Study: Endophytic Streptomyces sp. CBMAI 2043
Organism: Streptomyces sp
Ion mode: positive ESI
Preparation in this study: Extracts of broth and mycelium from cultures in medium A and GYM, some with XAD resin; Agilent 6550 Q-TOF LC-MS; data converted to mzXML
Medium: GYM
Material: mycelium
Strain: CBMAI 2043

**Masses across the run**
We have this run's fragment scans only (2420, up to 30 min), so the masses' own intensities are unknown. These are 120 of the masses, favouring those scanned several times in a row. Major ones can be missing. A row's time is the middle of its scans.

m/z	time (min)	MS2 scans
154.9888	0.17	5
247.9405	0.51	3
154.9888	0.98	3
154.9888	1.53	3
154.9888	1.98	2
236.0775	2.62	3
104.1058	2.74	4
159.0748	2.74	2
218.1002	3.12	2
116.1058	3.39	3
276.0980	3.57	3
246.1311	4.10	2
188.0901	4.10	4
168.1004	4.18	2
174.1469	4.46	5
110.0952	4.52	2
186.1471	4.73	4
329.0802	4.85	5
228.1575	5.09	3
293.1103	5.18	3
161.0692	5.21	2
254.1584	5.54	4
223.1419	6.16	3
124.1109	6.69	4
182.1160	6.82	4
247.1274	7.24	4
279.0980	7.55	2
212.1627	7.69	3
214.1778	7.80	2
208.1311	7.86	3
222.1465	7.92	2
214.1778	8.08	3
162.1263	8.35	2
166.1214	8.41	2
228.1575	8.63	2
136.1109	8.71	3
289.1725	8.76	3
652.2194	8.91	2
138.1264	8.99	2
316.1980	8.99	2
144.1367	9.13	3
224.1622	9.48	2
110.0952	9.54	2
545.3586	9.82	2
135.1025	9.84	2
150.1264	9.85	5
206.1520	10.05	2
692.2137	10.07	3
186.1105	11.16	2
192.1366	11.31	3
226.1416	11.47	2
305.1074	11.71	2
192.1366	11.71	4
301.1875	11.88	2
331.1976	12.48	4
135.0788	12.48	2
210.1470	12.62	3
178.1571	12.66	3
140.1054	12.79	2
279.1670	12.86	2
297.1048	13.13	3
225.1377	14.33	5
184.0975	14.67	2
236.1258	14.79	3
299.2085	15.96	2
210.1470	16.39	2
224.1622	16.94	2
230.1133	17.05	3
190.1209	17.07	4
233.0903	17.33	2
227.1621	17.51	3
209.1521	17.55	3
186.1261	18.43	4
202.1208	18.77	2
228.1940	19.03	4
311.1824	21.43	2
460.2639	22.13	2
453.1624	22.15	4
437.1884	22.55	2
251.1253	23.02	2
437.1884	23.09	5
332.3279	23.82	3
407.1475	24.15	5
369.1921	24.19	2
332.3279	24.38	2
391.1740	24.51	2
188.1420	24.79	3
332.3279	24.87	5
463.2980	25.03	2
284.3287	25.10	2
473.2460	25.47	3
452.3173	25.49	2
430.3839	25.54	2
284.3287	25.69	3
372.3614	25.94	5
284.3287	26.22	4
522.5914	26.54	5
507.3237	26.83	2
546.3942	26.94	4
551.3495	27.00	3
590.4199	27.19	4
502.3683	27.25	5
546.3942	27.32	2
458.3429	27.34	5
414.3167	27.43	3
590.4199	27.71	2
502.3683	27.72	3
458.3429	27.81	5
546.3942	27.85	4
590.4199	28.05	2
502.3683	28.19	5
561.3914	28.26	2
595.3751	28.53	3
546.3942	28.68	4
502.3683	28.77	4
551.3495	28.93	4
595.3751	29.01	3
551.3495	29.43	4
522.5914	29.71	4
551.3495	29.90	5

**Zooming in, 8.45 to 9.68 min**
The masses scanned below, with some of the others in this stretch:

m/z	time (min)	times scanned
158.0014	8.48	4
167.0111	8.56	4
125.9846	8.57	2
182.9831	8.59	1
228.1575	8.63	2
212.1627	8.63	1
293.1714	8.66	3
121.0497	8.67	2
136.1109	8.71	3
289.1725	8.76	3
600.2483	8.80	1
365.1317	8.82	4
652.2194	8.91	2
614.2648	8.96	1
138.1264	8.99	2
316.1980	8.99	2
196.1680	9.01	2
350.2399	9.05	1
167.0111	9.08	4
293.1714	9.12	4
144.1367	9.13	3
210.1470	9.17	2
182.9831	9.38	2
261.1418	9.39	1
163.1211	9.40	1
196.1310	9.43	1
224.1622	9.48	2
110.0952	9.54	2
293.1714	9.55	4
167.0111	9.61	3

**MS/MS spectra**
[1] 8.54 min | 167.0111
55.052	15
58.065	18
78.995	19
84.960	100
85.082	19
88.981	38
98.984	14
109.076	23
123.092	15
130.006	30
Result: Likely inorganic or metal-containing ion. This scan alone may not settle the call.

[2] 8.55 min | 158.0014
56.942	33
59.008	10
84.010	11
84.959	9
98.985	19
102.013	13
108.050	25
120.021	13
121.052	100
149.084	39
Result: Unknown.

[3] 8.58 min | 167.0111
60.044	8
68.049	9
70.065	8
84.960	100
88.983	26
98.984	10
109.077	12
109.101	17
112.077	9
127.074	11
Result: Likely inorganic or metal-containing ion. This scan alone may not settle the call.

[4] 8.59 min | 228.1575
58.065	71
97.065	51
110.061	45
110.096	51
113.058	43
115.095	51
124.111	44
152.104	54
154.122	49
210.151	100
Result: C12H22NO3+; most likely C12H21NO3 as [M+H]+. No structure assigned.

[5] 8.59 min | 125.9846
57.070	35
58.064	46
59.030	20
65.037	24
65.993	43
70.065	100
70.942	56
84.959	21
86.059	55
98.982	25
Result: Unassigned.

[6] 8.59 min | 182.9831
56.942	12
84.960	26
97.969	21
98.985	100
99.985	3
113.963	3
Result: Likely inorganic or metal-containing ion.

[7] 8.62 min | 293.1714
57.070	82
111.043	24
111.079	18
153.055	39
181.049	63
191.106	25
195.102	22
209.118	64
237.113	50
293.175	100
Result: Low-mass fragments fit 57.070 C4H9+. Tentative formulas, best first: C12H26ClN4O2+, score 0.13.

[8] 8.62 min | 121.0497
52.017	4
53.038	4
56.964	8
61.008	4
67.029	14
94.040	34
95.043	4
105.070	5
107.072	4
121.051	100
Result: C5H5N4+; most likely C5H4N4 as [M+H]+. No structure assigned. This spectrum alone may not be enough to confirm it.
Peaks: 121.051 precursor; 94.040 C4H4N3+ loss of HCN; 67.029 C3H3N2+ loss of C2H2N2
Structure candidates for C5H4N4 [M+H]+, most likely first: Purine, c1ncc2nc[nH]c2n1 51%; none of these 49%

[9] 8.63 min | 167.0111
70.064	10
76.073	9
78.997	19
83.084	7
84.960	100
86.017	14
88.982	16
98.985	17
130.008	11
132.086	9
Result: Likely inorganic or metal-containing ion. This scan alone may not settle the call.

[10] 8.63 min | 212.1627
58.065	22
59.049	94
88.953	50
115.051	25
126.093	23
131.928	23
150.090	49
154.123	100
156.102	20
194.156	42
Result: C12H22NO2+; most likely C12H21NO2 as [M+H]+. No structure assigned.

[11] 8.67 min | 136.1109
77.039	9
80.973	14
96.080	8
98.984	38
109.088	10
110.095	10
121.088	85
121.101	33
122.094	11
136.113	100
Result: Ion formula C9H14N+; adduct and structure open.

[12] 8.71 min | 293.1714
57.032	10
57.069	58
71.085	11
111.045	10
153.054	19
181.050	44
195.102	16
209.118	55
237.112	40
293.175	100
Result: Precursor loses C4H8 to 237.112. Low-mass fragments fit 71.085 C5H11+, 57.069 C4H9+. Tentative formulas, best first: C17H25O4+, score 0.42.

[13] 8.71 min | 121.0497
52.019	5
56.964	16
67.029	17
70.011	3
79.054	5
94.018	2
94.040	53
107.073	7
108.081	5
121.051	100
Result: Tentatively Purine, c1ncc2nc[nH]c2n1 (C5H4N4, [M+H]+).
Peaks: 121.051 precursor; 94.040 C4H4N3+ loss of HCN; 67.029 C3H3N2+ loss of C2H2N2; 52.019 C3H2N+ loss of C2H3N3
Structure candidates for C5H4N4 [M+H]+, most likely first: Purine, c1ncc2nc[nH]c2n1 69%; 2,4,7,8-tetrazabicyclo[4.2.1]nona-1(8),2,4,6(9)-tetraene, C1=NC=Nc2cc1[nH]n2 3%; none of these 28%

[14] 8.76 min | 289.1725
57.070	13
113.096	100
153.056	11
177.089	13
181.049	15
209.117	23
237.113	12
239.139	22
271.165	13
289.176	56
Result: Ion formula probably C13H25N2O5+.
Peaks: 289.176 precursor; 271.165 C13H23N2O4+ loss of H2O; 239.139 C12H19N2O3+; 209.117 C12H17O3+; 113.096 C7H13O+ loss of C6H12N2O4; 57.070 C4H9+

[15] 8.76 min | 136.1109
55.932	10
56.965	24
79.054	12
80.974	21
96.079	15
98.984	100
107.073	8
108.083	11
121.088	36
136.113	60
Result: Ion formula probably C9H14N+. This spectrum alone may not be enough to confirm it. Much of the strong signal is not assigned to this ion.

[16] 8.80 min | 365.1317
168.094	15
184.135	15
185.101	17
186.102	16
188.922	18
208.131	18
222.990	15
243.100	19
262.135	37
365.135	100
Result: Ion formula probably C20H22NaO5+. This scan alone may not settle the call.

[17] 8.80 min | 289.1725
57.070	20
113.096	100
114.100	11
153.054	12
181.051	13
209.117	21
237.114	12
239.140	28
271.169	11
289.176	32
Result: Ion formula probably C13H25N2O5+.
Peaks: 289.176 precursor; 239.140 C12H19N2O3+; 209.117 C12H17O3+; 153.054 C8H9O3+; 113.096 C7H13O+ loss of C6H12N2O4; 57.070 C4H9+

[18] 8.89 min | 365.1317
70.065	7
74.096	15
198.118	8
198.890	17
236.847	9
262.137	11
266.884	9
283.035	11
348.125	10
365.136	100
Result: Low-mass fragments fit 74.096 C4H12N+, 70.065 C4H8N+. Possible markers: 70.065 (proline immonium).

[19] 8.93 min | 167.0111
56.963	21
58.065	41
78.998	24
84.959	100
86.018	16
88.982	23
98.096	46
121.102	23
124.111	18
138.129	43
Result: Likely inorganic or metal-containing ion. This scan alone may not settle the call.

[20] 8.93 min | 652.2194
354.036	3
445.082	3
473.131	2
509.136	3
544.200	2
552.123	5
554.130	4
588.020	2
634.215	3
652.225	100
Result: Precursor loses H2O to 634.215.

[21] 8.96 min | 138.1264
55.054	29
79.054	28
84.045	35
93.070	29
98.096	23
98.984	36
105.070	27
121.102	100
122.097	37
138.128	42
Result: C9H16N+; most likely C9H15N as [M+H]+. No structure assigned.
Peaks: 138.128 precursor; 122.097 C8H12N+ loss of CH4; 121.102 C9H13+ loss of NH3; 98.096 C6H12N+ loss of C3H4; 93.070 C7H9+ loss of C2H7N; 79.054 C6H7+ loss of C3H9N; 55.054 C4H7+ loss of C5H9N

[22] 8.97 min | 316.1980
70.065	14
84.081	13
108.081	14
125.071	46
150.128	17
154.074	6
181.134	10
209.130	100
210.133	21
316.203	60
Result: Low-mass fragments fit 150.128 C10H16N+, 108.081 C7H10N+, 84.081 C5H10N+, 70.065 C4H8N+.

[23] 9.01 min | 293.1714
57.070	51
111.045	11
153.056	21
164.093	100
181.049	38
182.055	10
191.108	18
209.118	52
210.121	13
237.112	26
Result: Ion formula probably C17H25O4+. This scan alone may not settle the call.
Peaks: 237.112 C13H17O4+ loss of C4H8; 209.118 C12H17O3+ loss of C5H8O; 191.108 C12H15O2+ loss of C5H10O2; 181.049 C9H9O4+ loss of C8H16; 111.045 C6H7O2+ loss of C11H18O2; 57.070 C4H9+

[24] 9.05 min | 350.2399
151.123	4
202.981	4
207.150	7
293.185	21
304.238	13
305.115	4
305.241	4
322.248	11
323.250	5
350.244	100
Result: Precursor loses CO to 322.248, CH2O2 to 304.238. Tentative formulas, best first: C19H32N3O3+, score 0.89. The first would be C19H31N3O3 as [M+H]+. If C19H32N3O3+: assigned ions: 322.248 C18H32N3O2+, 304.238 C18H30N3O+, 293.185 C16H25N2O3+, 207.150 C12H19N2O+, 151.123 C9H15N2+.

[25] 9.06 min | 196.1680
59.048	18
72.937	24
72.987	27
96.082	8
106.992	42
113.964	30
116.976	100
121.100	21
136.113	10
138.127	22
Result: Ion formula probably C12H22NO+. This spectrum alone may not be enough to confirm it. Much of the strong signal is not assigned to this ion.

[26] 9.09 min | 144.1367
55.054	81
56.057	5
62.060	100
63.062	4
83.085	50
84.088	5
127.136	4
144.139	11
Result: C8H18NO+; most likely C8H17NO as [M+H]+. No structure assigned.
Peaks: 144.139 precursor; 83.085 C6H11+ loss of C2H7NO; 62.060 C2H8NO+ loss of C6H10; 55.054 C4H7+ loss of C4H11NO
Structure candidates for C8H17NO [M+H]+, most likely first: 2-(cyclohexylamino)ethanol, OCCNC1CCCCC1 49%; none of these 51%

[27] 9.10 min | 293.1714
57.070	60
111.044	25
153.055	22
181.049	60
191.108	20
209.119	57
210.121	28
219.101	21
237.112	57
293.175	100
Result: Ion formula probably C17H25O4+. This scan alone may not settle the call.
Peaks: 293.175 precursor; 237.112 C13H17O4+ loss of C4H8; 219.101 C13H15O3+ loss of C4H10O; 181.049 C9H9O4+ loss of C8H16; 153.055 C8H9O3+ loss of C9H16O; 111.044 C6H7O2+ loss of C11H18O2; 57.070 C4H9+

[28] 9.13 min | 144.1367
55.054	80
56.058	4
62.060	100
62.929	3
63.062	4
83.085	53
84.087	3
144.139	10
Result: Tentatively 2-(cyclohexylamino)ethanol, OCCNC1CCCCC1 (C8H17NO, [M+H]+). Likely class: Organonitrogen compounds.
Peaks: 144.139 precursor; 83.085 C6H11+ loss of C2H7NO; 62.060 C2H8NO+ loss of C6H10; 55.054 C4H7+ loss of C4H11NO
Structure candidates for C8H17NO [M+H]+, most likely first: 2-(cyclohexylamino)ethanol, OCCNC1CCCCC1 60%; none of these 40%

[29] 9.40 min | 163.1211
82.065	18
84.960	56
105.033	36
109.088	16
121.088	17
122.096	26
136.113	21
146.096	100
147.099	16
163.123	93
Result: Ion formula probably C10H15N2+.
Peaks: 163.123 precursor; 146.096 C10H12N+ loss of NH3; 136.113 C9H14N+ loss of HCN; 122.096 C8H12N+ loss of C2H3N; 121.088 C8H11N+•; 82.065 C5H8N+ loss of C5H7N
Structure candidates for C10H14N2 [M+H]+, most likely first: Anabasine, c1cncc(C2CCCCN2)c1 22%; none of these 78%

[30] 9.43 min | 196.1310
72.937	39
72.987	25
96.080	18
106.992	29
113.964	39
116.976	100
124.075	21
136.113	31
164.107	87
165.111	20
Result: Ion formula probably C11H18NO2+. This spectrum alone may not be enough to confirm it. Much of the strong signal is not assigned to this ion.

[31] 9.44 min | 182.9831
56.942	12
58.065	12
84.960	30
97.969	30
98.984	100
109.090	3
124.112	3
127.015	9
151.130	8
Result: Likely inorganic or metal-containing ion.

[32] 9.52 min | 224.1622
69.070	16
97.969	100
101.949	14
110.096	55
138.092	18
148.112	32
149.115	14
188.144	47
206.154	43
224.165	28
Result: C13H22NO2+; most likely C13H21NO2 as [M+H]+. No structure assigned.
Peaks: 224.165 precursor; 206.154 C13H20NO+ loss of H2O; 188.144 C13H18N+ loss of 2 H2O; 148.112 C10H14N+ loss of C3H8O2; 138.092 C8H12NO+ loss of C5H10O; 110.096 C7H12N+ loss of C6H10O2; 69.070 C5H9+ loss of C8H13NO2

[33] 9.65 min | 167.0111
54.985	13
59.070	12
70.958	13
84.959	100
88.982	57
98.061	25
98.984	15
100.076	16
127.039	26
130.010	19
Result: Not annotated.

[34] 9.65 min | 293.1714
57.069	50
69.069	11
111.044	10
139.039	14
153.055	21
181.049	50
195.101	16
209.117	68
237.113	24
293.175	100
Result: Ion formula probably C17H25O4+. This scan alone may not settle the call.
Peaks: 293.175 precursor; 237.113 C13H17O4+ loss of C4H8; 209.117 C12H17O3+ loss of C5H8O; 195.101 C11H15O3+ loss of C6H10O; 181.049 C9H9O4+ loss of C8H16; 153.055 C8H9O3+ loss of C9H16O; 139.039 C7H7O3+ loss of C10H18O; 111.044 C6H7O2+ loss of C11H18O2; 69.069 C5H9+; 57.069 C4H9+

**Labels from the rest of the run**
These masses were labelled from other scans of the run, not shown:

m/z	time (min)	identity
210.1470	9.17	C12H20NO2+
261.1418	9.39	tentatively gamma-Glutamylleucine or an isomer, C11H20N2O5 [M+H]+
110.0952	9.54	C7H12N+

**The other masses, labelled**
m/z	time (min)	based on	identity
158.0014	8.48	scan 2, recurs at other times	unassigned (perhaps background, or a peak's tail)
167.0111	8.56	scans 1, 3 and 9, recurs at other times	probably an inorganic or metal-containing ion (perhaps background, or a peak's tail)
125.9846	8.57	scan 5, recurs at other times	unassigned (perhaps background, or a peak's tail)
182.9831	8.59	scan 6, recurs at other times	probably an inorganic or metal-containing ion (perhaps background, or a peak's tail)
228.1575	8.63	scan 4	probably C12H21NO3 [M+H]+
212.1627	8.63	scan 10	probably C12H21NO2 [M+H]+
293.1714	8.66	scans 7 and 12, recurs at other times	unassigned (perhaps background, or a peak's tail)
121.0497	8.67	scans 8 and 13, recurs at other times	tentatively Purine, C5H4N4 [M+H]+ (perhaps background, or a peak's tail)
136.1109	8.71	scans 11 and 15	probably C9H14N+
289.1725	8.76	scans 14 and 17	tentatively C13H25N2O5+
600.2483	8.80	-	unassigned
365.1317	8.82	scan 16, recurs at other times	tentatively C20H22NaO5+ (perhaps background, or a peak's tail)
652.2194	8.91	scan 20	unassigned
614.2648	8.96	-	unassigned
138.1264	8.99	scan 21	probably C9H15N [M+H]+
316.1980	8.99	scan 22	unassigned
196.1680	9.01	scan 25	tentatively C12H22NO+ (the spectrum may be mixed)
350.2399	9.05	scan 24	unassigned
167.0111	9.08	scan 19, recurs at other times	probably an inorganic or metal-containing ion (perhaps background, or a peak's tail)
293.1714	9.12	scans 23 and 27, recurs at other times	tentatively C17H25O4+ (perhaps background, or a peak's tail)
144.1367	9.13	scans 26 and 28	tentatively 2-(cyclohexylamino)ethanol, C8H17NO [M+H]+, usually a lab contaminant
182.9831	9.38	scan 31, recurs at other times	probably an inorganic or metal-containing ion (perhaps background, or a peak's tail)
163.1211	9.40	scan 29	tentatively C10H15N2+
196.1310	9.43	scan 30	tentatively C11H18NO2+ (the spectrum may be mixed)
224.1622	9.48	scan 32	probably C13H21NO2 [M+H]+
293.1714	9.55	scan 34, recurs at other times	tentatively C17H25O4+ (perhaps background, or a peak's tail)
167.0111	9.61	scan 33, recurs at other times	unassigned (perhaps background, or a peak's tail)